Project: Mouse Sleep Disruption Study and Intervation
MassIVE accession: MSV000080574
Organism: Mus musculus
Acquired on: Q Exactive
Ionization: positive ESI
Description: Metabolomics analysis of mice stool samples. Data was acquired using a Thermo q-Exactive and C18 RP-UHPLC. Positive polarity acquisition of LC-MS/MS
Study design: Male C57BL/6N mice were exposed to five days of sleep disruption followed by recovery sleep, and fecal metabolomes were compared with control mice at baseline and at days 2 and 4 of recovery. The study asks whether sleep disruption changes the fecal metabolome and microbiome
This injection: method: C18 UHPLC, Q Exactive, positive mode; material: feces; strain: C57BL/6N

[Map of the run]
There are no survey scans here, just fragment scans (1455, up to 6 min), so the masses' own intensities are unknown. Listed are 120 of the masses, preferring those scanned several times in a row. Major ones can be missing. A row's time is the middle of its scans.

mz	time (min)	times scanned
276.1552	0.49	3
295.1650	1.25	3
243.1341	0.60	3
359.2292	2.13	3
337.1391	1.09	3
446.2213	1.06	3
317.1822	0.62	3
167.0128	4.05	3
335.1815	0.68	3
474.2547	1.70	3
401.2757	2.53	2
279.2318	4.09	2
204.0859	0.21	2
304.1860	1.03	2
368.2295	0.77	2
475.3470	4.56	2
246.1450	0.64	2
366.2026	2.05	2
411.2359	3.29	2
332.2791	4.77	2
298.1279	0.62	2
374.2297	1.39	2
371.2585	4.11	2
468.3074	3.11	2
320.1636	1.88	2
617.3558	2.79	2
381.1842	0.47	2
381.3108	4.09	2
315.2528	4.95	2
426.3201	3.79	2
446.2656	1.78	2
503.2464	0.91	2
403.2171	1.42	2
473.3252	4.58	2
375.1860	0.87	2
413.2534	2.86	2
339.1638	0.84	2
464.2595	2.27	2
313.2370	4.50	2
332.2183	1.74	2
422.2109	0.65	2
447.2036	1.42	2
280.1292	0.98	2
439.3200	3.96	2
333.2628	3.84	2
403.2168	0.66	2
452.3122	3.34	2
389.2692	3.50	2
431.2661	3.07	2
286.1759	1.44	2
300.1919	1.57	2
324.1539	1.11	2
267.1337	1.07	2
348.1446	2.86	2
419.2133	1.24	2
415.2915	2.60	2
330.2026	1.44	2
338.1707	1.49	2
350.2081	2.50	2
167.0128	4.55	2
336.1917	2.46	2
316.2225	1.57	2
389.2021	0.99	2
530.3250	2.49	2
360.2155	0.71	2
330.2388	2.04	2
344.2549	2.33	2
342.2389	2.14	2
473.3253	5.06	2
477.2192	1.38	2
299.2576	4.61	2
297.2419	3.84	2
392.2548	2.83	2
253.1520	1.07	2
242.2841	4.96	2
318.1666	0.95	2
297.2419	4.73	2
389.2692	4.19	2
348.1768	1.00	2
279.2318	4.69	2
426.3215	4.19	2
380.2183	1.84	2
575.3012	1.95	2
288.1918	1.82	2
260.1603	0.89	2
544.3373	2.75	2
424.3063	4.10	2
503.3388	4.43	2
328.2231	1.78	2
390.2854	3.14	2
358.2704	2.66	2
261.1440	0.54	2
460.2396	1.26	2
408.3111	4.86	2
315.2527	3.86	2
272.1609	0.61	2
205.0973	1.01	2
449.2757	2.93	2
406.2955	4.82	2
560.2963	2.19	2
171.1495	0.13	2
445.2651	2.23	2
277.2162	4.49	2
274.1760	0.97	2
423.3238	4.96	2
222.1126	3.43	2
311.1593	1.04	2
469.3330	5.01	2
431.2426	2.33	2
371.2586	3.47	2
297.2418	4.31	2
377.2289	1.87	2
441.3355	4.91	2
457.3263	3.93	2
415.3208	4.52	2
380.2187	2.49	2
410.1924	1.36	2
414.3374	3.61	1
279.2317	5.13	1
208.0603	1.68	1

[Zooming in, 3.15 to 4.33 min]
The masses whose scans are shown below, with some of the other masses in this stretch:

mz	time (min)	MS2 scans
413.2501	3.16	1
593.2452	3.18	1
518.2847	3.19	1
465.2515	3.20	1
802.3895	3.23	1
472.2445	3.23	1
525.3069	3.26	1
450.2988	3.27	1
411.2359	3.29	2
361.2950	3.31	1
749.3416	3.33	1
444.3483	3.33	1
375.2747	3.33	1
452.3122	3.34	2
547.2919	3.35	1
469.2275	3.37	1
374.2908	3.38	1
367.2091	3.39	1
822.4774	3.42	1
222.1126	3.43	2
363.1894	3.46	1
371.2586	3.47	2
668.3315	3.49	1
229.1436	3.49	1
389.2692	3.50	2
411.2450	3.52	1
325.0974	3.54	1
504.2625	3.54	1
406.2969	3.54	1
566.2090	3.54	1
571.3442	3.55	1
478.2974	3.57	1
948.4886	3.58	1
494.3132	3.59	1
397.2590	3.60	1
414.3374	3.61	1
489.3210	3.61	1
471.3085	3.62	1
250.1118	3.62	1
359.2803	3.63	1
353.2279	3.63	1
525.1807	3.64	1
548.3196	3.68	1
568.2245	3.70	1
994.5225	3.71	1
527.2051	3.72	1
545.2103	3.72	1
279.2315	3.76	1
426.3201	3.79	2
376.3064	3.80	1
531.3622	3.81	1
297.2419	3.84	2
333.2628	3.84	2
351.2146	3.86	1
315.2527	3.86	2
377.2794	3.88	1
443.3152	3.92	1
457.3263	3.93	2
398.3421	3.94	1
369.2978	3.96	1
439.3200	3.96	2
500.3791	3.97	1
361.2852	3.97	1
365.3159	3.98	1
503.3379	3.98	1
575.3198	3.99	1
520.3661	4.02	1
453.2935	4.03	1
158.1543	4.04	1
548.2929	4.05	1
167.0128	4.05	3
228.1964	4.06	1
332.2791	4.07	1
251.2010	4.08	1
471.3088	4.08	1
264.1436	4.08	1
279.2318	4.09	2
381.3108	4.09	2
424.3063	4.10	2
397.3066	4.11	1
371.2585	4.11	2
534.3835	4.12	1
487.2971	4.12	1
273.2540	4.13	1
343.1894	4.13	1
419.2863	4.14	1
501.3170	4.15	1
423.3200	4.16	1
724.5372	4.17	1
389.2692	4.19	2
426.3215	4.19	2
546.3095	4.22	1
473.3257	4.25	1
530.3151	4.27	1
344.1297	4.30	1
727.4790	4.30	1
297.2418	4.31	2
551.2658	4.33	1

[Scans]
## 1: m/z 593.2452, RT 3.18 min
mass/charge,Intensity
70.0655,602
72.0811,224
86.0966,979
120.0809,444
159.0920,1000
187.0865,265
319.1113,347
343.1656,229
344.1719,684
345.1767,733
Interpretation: Ion C33H35F2N2O6+; neutral C33H34F2N2O6, RDBE 17; structure open.
Peak formulas, by exact mass:
  70.0655: C4H8N+
  72.0811: C4H10N+
  86.0966: C5H12N+
  159.0920: C10H11N2+
  187.0865: C11H11N2O+

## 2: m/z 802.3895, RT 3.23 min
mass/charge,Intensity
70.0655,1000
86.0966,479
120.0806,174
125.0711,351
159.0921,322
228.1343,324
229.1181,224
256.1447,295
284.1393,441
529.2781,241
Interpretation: Ion C40H52N9O9+, likely [M+H]+ of C40H51N9O9; structure open. (p = 0.91).
Ranked candidates for C40H51N9O9 [M+H]+:
  0.12 CC(C)C(NC(=O)C(CCC(N)=O)NC(=O)C(Cc1c[nH]c2ccccc12)NC(=O)C1CCCN1C(=O)C(Cc1c[nH]c2ccccc12)NC(=O)C(N)CO)C(=O)O (in silico)
  0.88 not listed
Peak formulas, by exact mass:
  70.0655: C4H8N+
  86.0966: C5H12N+
  125.0711: C6H9N2O+
  159.0921: C10H11N2+
  228.1343: C10H18N3O3+
  229.1181: C10H17N2O4+
  256.1447: C15H18N3O+
  284.1393: C16H18N3O2+

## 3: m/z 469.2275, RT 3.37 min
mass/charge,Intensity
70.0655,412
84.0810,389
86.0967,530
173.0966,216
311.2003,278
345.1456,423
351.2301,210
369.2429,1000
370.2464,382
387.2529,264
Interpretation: Small ions: 86.0967 C5H12N+, 84.0810 C5H10N+, 70.0655 C4H8N+. Often a marker: 86.0967 (leucine or isoleucine immonium), 84.0810 (lysine or pipecolate immonium), 70.0655 (proline immonium); isomers are possible.

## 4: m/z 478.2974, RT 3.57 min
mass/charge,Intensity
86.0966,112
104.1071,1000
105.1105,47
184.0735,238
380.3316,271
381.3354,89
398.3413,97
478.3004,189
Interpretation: Small ions: 104.1071 C5H14NO+, 86.0966 C5H12N+. Often a marker: 104.1071 (choline); isomers are possible. Formula candidates: C27H44NO4S+ 0.29.

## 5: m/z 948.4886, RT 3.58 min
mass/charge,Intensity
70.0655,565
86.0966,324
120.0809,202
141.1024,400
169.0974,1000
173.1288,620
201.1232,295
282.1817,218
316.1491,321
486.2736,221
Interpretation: Best ion formula, uncertain: C47H66N9O12+. (p = 0.87).
Peak formulas, by exact mass:
  70.0655: C4H8N+
  86.0966: C5H12N+
  141.1024: C7H13N2O+
  169.0974: C8H13N2O2+
  173.1288: C8H17N2O2+
  201.1232: C9H17N2O3+
  282.1817: C14H24N3O3+

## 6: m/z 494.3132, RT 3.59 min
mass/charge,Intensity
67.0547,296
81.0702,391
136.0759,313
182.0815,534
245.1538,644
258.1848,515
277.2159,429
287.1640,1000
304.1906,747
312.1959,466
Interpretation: Ion C27H44NO7+, likely [M+H]+ of C27H43NO7; structure open. (p = 0.85).
Peak formulas, by exact mass:
  67.0547: C5H7+
  81.0702: C6H9+
  136.0759: C8H10NO+
  182.0815: C9H12NO3+
  245.1538: C16H21O2+
  258.1848: C17H24NO+
  277.2159: C18H29O2+
  287.1640: C18H23O3+
  304.1906: C18H26NO3+

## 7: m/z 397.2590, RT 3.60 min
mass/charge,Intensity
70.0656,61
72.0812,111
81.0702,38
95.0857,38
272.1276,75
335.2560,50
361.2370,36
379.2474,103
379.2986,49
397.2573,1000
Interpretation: Neutral losses: H2O to 379.2474, 2 H2O to 361.2370. Formula candidates: C23H33N4O2+ 0.66. Top candidate: [M+H]+ of C23H32N4O2. Assuming C23H33N4O2+: fragments: 379.2474 C23H31N4O+, 361.2370 C23H29N4+, 95.0857 C7H11+, 81.0702 C6H9+, 72.0812 C4H10N+, 70.0656 C4H8N+.

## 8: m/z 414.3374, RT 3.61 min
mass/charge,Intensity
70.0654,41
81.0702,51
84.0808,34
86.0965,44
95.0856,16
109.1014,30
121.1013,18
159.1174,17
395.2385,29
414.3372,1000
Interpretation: Best ion formula, uncertain: C27H44NO2+. (p = 0.89).
Ranked candidates for C27H43NO2 [M+H]+:
  0.11 Solasodine, CC1CCC2(NC1)OC1CC3C4CC=C5CC(O)CCC5(C)C4CCC3(C)C1C2C
  0.09 Petiline, CC1CCC(C(C)C2CCC3C4CC(=O)C5CC(O)CCC5(C)C4CCC23C)=NC1
  0.06 CC1=C(CCC(C)CN)OC2CC3C4CC=C5CC(O)CCC5(C)C4CCC3(C)C12
  0.74 not listed
Peak formulas, by exact mass:
  70.0654: C4H8N+
  81.0702: C6H9+
  84.0808: C5H10N+
  86.0965: C5H12N+
  95.0856: C7H11+
  109.1014: C8H13+
  121.1013: C9H13+
  159.1174: C12H15+
  414.3372: precursor

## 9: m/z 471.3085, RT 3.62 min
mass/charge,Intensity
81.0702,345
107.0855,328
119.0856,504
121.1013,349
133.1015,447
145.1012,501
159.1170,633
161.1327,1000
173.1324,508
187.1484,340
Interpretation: Small ions: 173.1324 C13H17+, 161.1327 C12H17+, 159.1170 C12H15+, 145.1012 C11H13+, 133.1015 C10H13+, 121.1013 C9H13+, 119.0856 C9H11+, 107.0855 C8H11+, 81.0702 C6H9+. Formula candidates: C24H43N2O7+ 0.21.

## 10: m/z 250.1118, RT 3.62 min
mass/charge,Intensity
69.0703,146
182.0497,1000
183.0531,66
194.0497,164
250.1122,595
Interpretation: [M+H]+ of C11H15N5S; best candidate, uncertain: N-(3-methylbut-2-enyl)-2-methylsulfanyl-7H-purin-6-amine, CSc1nc(NCC=C(C)C)c2[nH]cnc2n1. (p = 0.62).
Ranked candidates for C11H15N5S [M+H]+:
  0.62 N-(3-methylbut-2-enyl)-2-methylsulfanyl-7H-purin-6-amine, CSc1nc(NCC=C(C)C)c2[nH]cnc2n1
  0.38 not listed
Peak formulas, by exact mass:
  69.0703: C5H9+
  182.0497: C6H8N5S+ loss of C5H8
  194.0497: C7H8N5S+ loss of C4H8
  250.1122: precursor

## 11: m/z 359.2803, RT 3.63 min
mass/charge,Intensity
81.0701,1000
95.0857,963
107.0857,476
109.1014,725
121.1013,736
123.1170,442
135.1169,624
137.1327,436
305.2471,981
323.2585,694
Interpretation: Neutral losses: 2 H2O to 323.2585. Small ions: 137.1327 C10H17+, 135.1169 C10H15+, 123.1170 C9H15+, 121.1013 C9H13+, 109.1014 C8H13+, 107.0857 C8H11+, 95.0857 C7H11+, 81.0701 C6H9+.

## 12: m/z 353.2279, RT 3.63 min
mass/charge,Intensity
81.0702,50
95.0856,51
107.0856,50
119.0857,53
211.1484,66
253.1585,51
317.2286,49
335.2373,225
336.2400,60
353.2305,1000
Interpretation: Small ions: 119.0857 C9H11+, 107.0856 C8H11+, 95.0856 C7H11+, 81.0702 C6H9+.

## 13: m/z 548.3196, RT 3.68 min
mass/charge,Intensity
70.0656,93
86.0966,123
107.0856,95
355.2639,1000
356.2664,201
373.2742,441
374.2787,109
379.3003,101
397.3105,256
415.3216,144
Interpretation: Small ions: 107.0856 C8H11+, 86.0966 C5H12N+, 70.0656 C4H8N+.

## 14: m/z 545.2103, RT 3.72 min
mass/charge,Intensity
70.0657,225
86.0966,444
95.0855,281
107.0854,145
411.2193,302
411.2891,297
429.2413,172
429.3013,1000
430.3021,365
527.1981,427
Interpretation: Neutral losses: H2O to 527.1981. Small ions: 107.0854 C8H11+, 95.0855 C7H11+, 86.0966 C5H12N+, 70.0657 C4H8N+. Often a marker: 86.0966 (leucine or isoleucine immonium), 70.0657 (proline immonium); isomers are possible.

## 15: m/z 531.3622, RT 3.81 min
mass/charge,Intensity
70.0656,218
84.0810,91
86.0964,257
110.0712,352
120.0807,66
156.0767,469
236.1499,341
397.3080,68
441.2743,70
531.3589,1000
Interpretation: Best ion formula, uncertain: C30H48N3O5+. The selected precursor is its M+1 isotope peak. (p = 0.55)

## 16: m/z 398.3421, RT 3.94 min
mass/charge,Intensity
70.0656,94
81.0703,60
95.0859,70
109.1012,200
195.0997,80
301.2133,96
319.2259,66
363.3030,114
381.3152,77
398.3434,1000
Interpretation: Best ion formula, uncertain: C27H44NO+. A better scan would help confirm this. (p = 0.72).
Ranked candidates for C27H43NO [M+H]+:
  0.11 Solanidine, CC1CCC2C(C)C3C(CC4C5CC=C6CC(O)CCC6(C)C5CCC43C)N2C1
  0.89 not listed
Peak formulas, by exact mass:
  70.0656: C4H8N+
  81.0703: C6H9+
  95.0859: C7H11+
  109.1012: C8H13+
  363.3030: C27H39+ loss of H2O + NH3
  381.3152: C27H41O+ loss of NH3
  398.3434: precursor

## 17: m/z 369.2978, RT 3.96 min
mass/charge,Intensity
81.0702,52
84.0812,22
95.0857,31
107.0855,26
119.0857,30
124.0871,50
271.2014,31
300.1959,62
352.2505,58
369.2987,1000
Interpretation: Small ions: 119.0857 C9H11+, 107.0855 C8H11+, 95.0857 C7H11+, 84.0812 C5H10N+, 81.0702 C6H9+. Often a marker: 84.0812 (lysine or pipecolate immonium); isomers are possible.

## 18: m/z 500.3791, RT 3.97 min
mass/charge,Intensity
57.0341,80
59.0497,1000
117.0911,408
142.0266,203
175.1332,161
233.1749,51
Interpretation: Likely PPG (8), CC(O)COC(C)COC(C)COC(C)COC(C)COC(C)COC(C)COC(C)CO (C24H50O9, [M+NH4]+). (p = 0.71). Class: Organooxygen compounds.
Ranked candidates for C24H50O9 [M+NH4]+:
  0.71 PPG (8), CC(O)COC(C)COC(C)COC(C)COC(C)COC(C)COC(C)COC(C)CO
  0.06 CC(O)COC(C)COC(C)COC(C)COCC(C)OCC(C)OCC(C)OCC(C)O
  0.23 not listed
Peak formulas, by exact mass:
  57.0341: C3H5O+
  59.0497: C3H7O+
  117.0911: C6H13O2+
  142.0266: C6H6O4+•
  175.1332: C9H19O3+
  233.1749: C12H25O4+

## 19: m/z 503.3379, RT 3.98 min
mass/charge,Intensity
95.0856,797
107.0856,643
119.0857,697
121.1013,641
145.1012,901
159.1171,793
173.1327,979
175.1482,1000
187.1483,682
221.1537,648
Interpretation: C30H46O6, [M+H]+: ilexgeninA or an isomer (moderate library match). CC1CCC2(C(=O)O)CCC3(C)C(=CCC4C5(C)CCC(O)C(C)(C(=O)O)C5CCC43C)C2C1(C)O.
Peak formulas, by exact mass:
  95.0856: C7H11+
  107.0856: C8H11+
  119.0857: C9H11+
  121.1013: C9H13+
  145.1012: C11H13+
  159.1171: C12H15+
  173.1327: C13H17+
  175.1482: C13H19+
  187.1483: C14H19+
  221.1537: C14H21O2+

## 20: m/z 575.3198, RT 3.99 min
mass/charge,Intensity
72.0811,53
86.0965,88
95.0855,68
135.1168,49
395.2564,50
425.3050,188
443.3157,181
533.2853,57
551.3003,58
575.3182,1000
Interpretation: Neutral losses: C6H12O6 to 395.2564. Small ions: 135.1168 C10H15+, 95.0855 C7H11+, 86.0965 C5H12N+, 72.0811 C4H10N+. Often a marker: 86.0965 (leucine or isoleucine immonium); isomers are possible.

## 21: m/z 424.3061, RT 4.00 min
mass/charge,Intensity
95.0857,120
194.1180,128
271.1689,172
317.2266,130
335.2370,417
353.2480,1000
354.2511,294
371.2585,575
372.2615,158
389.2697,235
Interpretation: Likely CC(CCC(=O)O)C1CCC2C3C(=O)C(O)C4CC(O)CCC4(C)C3CCC12C or a close isomer (C24H38O5, [M+NH4]+). (p = 0.71).
Ranked candidates for C24H38O5 [M+NH4]+:
  0.14 CC(CCC(=O)O)C1CCC2C3C(=O)C(O)C4CC(O)CCC4(C)C3CCC12C
  0.86 not listed
Peak formulas, by exact mass:
  95.0857: C7H11+
  194.1180: C11H16NO2+
  335.2370: C24H31O+
  353.2480: C24H33O2+
  371.2585: C24H35O3+ loss of 2 H2O + NH3
  389.2697: C24H37O4+ loss of H2O + NH3

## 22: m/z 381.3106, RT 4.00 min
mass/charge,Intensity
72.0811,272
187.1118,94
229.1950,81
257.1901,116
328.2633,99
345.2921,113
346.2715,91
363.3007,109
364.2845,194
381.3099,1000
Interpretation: Best ion formula, uncertain: C22H41N2O3+. A better scan would help confirm this. (p = 0.84).
Peak formulas, by exact mass:
  72.0811: C4H10N+
  187.1118: C13H15O+
  328.2633: C22H34NO+ loss of 2 H2O + NH3
  345.2921: C22H37N2O+ loss of 2 H2O
  363.3007: C22H39N2O2+ loss of H2O
  364.2845: C22H38NO3+ loss of NH3
  381.3099: precursor

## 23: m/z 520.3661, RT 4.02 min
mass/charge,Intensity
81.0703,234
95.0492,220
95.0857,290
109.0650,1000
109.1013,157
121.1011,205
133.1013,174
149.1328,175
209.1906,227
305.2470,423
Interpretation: Elutes with scan 19, and together they fit one molecule, C30H46O6, as [M+H]+ there and [M+NH4]+ here. So this ion is probably C30H50NO6+.
Peak formulas, by exact mass:
  81.0703: C6H9+
  95.0492: C6H7O+
  95.0857: C7H11+
  109.0650: C7H9O+
  109.1013: C8H13+
  121.1011: C9H13+
  133.1013: C10H13+
  149.1328: C11H17+
  209.1906: C14H25O+
  305.2470: C20H33O2+

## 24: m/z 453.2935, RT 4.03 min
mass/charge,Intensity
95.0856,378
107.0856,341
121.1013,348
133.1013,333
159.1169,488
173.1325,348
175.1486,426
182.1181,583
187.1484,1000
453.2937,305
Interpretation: Small ions: 173.1325 C13H17+, 159.1169 C12H15+, 133.1013 C10H13+, 121.1013 C9H13+, 107.0856 C8H11+, 95.0856 C7H11+.

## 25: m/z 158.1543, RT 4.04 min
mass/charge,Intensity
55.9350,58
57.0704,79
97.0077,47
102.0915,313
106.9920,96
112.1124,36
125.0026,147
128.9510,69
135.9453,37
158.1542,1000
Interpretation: Ion formula C9H20NO+; adduct and structure open.

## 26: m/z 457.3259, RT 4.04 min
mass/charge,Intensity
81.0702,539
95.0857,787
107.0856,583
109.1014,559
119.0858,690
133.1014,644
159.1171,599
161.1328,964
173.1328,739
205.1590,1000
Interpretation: Small ions: 173.1328 C13H17+, 161.1328 C12H17+, 159.1171 C12H15+, 133.1014 C10H13+, 119.0858 C9H11+, 109.1014 C8H13+, 107.0856 C8H11+, 95.0857 C7H11+, 81.0702 C6H9+. Formula candidates: C24H45N2O6+ 0.15.

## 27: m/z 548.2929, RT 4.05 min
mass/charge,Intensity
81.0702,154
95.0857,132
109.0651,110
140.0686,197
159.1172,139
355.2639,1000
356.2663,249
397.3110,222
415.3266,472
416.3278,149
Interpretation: Small ions: 159.1172 C12H15+, 109.0651 C7H9O+, 95.0857 C7H11+, 81.0702 C6H9+.

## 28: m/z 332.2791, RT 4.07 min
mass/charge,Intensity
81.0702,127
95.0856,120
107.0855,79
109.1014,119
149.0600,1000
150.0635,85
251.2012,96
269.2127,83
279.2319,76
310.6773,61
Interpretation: Ion C18H38NO4+, likely [M+NH4]+ of C18H34O4; structure open.

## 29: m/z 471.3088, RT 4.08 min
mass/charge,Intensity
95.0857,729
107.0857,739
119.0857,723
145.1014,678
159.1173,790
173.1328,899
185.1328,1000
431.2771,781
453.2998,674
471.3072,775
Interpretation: Neutral losses: H2O to 453.2998. Formula candidates: C29H43O5+ 0.63. Assuming C29H43O5+: fragment formulas: 453.2998 C29H41O4+, 431.2771 C26H39O5+, 185.1328 C14H17+, 173.1328 C13H17+, 159.1173 C12H15+, 145.1014 C11H13+, 119.0857 C9H11+, 107.0857 C8H11+, 95.0857 C7H11+.

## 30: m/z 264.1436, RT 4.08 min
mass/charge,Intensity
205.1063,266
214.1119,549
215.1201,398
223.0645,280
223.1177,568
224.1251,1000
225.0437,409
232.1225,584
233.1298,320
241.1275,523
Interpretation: No confident match or formula.

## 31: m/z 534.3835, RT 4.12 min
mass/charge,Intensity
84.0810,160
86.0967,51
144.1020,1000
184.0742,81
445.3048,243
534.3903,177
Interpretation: Small ions: 86.0967 C5H12N+, 84.0810 C5H10N+. Often a marker: 84.0810 (lysine or pipecolate immonium); isomers are possible.

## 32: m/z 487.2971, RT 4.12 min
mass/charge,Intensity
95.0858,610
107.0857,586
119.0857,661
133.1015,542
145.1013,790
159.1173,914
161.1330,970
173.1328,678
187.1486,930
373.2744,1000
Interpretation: Small ions: 173.1328 C13H17+, 161.1330 C12H17+, 159.1173 C12H15+, 145.1013 C11H13+, 133.1015 C10H13+, 119.0857 C9H11+, 107.0857 C8H11+, 95.0858 C7H11+.

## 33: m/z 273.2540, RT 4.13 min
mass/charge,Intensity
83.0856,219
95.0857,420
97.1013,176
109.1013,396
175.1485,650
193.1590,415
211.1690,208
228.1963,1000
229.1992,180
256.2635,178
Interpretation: Neutral losses: C2H7N to 228.1963. Small ions: 109.1013 C8H13+, 97.1013 C7H13+, 95.0857 C7H11+, 83.0856 C6H11+.

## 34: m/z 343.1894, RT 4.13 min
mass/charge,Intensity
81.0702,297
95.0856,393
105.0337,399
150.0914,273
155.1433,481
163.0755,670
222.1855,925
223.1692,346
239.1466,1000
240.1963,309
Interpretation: Best ion formula, uncertain: C14H32O7P+. The call may need more than this one scan. (p = 0.61).
Ranked candidates for C14H31O7P [M+H]+:
  0.12 bis(2-butoxyethyl) 2-hydroxyethyl phosphate, CCCCOCCOP(=O)(OCCO)OCCOCCCC
  0.88 not listed
Peak formulas, by exact mass:
  81.0702: C6H9+
  95.0856: C7H11+
  105.0337: C7H5O+
  155.1433: C10H19O+
  163.0755: C10H11O2+

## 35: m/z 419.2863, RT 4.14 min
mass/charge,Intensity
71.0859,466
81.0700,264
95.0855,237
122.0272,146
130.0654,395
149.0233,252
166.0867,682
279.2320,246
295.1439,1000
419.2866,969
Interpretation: Best ion formula, uncertain: C22H40N2NaO4+. This ion alone may not settle the call. (p = 0.57).
Peak formulas, by exact mass:
  71.0859: C5H11+
  81.0700: C6H9+
  95.0855: C7H11+
  130.0654: C9H8N+
  149.0233: C8H5O3+
  166.0867: C9H12NO2+
  279.2320: C18H31O2+
  419.2866: precursor

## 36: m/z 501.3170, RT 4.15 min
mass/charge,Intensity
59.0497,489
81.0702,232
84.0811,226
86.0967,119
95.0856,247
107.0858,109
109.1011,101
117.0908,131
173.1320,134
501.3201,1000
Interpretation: Small ions: 173.1320 C13H17+, 109.1011 C8H13+, 107.0858 C8H11+, 95.0856 C7H11+, 86.0967 C5H12N+, 84.0811 C5H10N+, 81.0702 C6H9+, 59.0497 C3H7O+. Often a marker: 86.0967 (leucine or isoleucine immonium), 84.0811 (lysine or pipecolate immonium); isomers are possible.

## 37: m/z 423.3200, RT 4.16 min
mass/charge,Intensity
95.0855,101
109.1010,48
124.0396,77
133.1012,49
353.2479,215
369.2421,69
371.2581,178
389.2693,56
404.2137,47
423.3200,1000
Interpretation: Best ion formula, uncertain: C24H43N2O4+. A better scan would help confirm this.

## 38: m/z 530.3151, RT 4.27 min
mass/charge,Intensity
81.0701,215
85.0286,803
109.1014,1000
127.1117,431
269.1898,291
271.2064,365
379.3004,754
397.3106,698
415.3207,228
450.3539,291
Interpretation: Small ions: 109.1014 C8H13+, 85.0286 C4H5O2+, 81.0701 C6H9+.

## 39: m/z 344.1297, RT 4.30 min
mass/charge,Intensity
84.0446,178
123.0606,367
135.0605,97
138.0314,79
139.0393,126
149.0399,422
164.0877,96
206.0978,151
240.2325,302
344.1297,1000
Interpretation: Tentatively O=C1CC(c2ccc(F)cc2)C(COc2ccc3c(c2)OCO3)CN1 or a related isomer (C19H18FNO4, [M+H]+). (p = 0.52).
Ranked candidates for C19H18FNO4 [M+H]+:
  0.32 O=C1CC(c2ccc(F)cc2)C(COc2ccc3c(c2)OCO3)CN1
  0.10 O=C(Oc1ccc2c(c1)OCO2)C1CNCCC1c1ccc(F)cc1
  0.58 not listed
Peak formulas, by exact mass:
  84.0446: C4H6NO+
  123.0606: C8H8F+
  135.0605: C9H8F+
  138.0314: C7H6O3+•
  149.0399: C9H6FO+
  164.0877: C10H11FN+
  344.1297: precursor

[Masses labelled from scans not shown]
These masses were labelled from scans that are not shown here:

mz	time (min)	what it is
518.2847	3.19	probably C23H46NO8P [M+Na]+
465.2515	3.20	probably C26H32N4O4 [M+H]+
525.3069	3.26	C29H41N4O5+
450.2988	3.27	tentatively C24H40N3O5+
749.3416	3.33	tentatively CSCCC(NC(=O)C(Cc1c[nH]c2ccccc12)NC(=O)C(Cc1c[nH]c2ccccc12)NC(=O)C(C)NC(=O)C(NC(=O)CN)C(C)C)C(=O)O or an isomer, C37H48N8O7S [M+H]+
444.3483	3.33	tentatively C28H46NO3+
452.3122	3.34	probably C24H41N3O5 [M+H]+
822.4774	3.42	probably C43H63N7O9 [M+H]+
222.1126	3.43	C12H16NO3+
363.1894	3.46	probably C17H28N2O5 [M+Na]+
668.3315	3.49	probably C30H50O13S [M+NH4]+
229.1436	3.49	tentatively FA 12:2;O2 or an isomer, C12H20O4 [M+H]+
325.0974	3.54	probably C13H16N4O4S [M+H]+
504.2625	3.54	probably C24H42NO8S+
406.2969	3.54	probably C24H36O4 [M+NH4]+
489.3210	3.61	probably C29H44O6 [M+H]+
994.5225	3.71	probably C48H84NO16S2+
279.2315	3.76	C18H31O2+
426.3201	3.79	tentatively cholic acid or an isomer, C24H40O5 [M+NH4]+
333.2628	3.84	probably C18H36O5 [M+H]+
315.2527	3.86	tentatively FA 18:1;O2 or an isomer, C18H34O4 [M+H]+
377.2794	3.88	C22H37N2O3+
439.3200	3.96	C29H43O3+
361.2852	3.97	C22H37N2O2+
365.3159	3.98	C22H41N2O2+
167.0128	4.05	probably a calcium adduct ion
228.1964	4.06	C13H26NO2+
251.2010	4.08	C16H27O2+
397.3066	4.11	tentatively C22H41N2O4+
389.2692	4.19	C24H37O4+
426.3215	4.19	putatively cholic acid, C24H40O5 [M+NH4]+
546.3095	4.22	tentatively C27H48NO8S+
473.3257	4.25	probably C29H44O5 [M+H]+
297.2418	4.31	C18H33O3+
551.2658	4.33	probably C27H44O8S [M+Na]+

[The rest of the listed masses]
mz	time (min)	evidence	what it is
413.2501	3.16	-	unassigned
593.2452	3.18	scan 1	C33H35F2N2O6+
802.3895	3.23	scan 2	probably C40H51N9O9 [M+H]+
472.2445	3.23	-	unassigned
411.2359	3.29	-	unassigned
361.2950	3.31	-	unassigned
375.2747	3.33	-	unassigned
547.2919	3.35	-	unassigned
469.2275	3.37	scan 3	unassigned
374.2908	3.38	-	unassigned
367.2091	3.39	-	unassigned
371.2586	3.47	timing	probably [M+H-H2O]+ of the molecule that gives 406.2969 (C24H36O4)
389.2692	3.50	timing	probably [M+H]+ of the molecule that gives 406.2969 (C24H36O4)
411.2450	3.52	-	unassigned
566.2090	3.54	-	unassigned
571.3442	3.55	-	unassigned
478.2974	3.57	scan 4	unassigned
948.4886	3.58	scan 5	tentatively C47H66N9O12+
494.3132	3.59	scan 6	probably C27H43NO7 [M+H]+
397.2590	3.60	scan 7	unassigned
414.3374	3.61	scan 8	tentatively C27H44NO2+
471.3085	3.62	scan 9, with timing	probably [M+H-H2O]+ of the molecule that gives 489.3210 (C29H44O6)
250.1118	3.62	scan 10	tentatively N-(3-methylbut-2-enyl)-2-methylsulfanyl-7H-purin-6-amine, C11H15N5S [M+H]+
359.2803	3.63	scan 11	unassigned
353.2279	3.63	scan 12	unassigned
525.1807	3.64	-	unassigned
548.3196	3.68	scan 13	unassigned
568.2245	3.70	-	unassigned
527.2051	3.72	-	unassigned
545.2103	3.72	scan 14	unassigned
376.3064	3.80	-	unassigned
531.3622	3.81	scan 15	perhaps an isotope peak of C30H48N3O5+
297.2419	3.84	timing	probably [M+H-H2O]+ of the molecule that gives 315.2527 (tentatively FA 18:1;O2 or an isomer)
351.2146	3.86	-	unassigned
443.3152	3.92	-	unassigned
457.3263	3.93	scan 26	unassigned
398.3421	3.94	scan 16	tentatively C27H44NO+
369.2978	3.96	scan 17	unassigned
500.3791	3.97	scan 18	likely PPG (8), C24H50O9 [M+NH4]+, usually a lab contaminant
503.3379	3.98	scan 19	tentatively ilexgeninA or an isomer, C30H46O6 [M+H]+
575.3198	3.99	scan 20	unassigned
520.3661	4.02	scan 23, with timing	probably [M+NH4]+ of the molecule that gives 503.3379 (tentatively ilexgeninA or an isomer)
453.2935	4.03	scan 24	unassigned
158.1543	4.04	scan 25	probably C9H20NO+
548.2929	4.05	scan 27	unassigned
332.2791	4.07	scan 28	probably C18H34O4 [M+NH4]+
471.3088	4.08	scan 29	unassigned
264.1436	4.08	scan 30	unassigned
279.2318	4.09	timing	probably [M+H-2H2O]+ of the molecule that gives 332.2791 (C18H34O4)
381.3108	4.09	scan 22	tentatively C22H41N2O3+
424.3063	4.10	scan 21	likely CC(CCC(=O)O)C1CCC2C3C(=O)C(O)C4CC(O)CCC4(C)C3CCC12C or an isomer, C24H38O5 [M+NH4]+
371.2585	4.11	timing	probably [M+H-2H2O]+ of the molecule that gives 424.3063 (C24H38O5)
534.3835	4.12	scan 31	unassigned
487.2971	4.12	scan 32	unassigned
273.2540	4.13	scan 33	unassigned
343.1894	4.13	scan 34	tentatively C14H32O7P+
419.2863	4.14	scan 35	tentatively C22H40N2NaO4+
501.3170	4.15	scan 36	unassigned
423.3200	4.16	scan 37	tentatively C24H43N2O4+
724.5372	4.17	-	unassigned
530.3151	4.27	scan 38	unassigned
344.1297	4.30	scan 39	tentatively O=C1CC(c2ccc(F)cc2)C(COc2ccc3c(c2)OCO3)CN1 or an isomer, C19H18FNO4 [M+H]+
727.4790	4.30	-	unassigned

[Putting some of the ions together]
- At 3.54 min, 3 masses probably come from one molecule, C24H36O4: 406.2969 [M+NH4]+, 389.2692 [M+H]+ and 371.2586 [M+H-H2O]+.
- At 3.61 min, 2 masses probably come from one molecule, C29H44O6: 489.3210 [M+H]+ and 471.3085 [M+H-H2O]+.
- At 3.86 min, 2 masses probably come from one molecule, tentatively FA 18:1;O2 or an isomer (C18H34O4): 315.2527 [M+H]+ and 297.2419 [M+H-H2O]+.
- At 3.98 min, 2 masses probably come from one molecule, tentatively ilexgeninA or an isomer (C30H46O6): 503.3379 [M+H]+ and 520.3661 [M+NH4]+.
- At 4.07 min, 2 masses probably come from one molecule, C18H34O4: 332.2791 [M+NH4]+ and 279.2318 [M+H-2H2O]+.
- At 4.10 min, 2 masses probably come from one molecule, likely CC(CCC(=O)O)C1CCC2C3C(=O)C(O)C4CC(O)CCC4(C)C3CCC12C or an isomer (C24H38O5): 424.3063 [M+NH4]+ and 371.2585 [M+H-2H2O]+.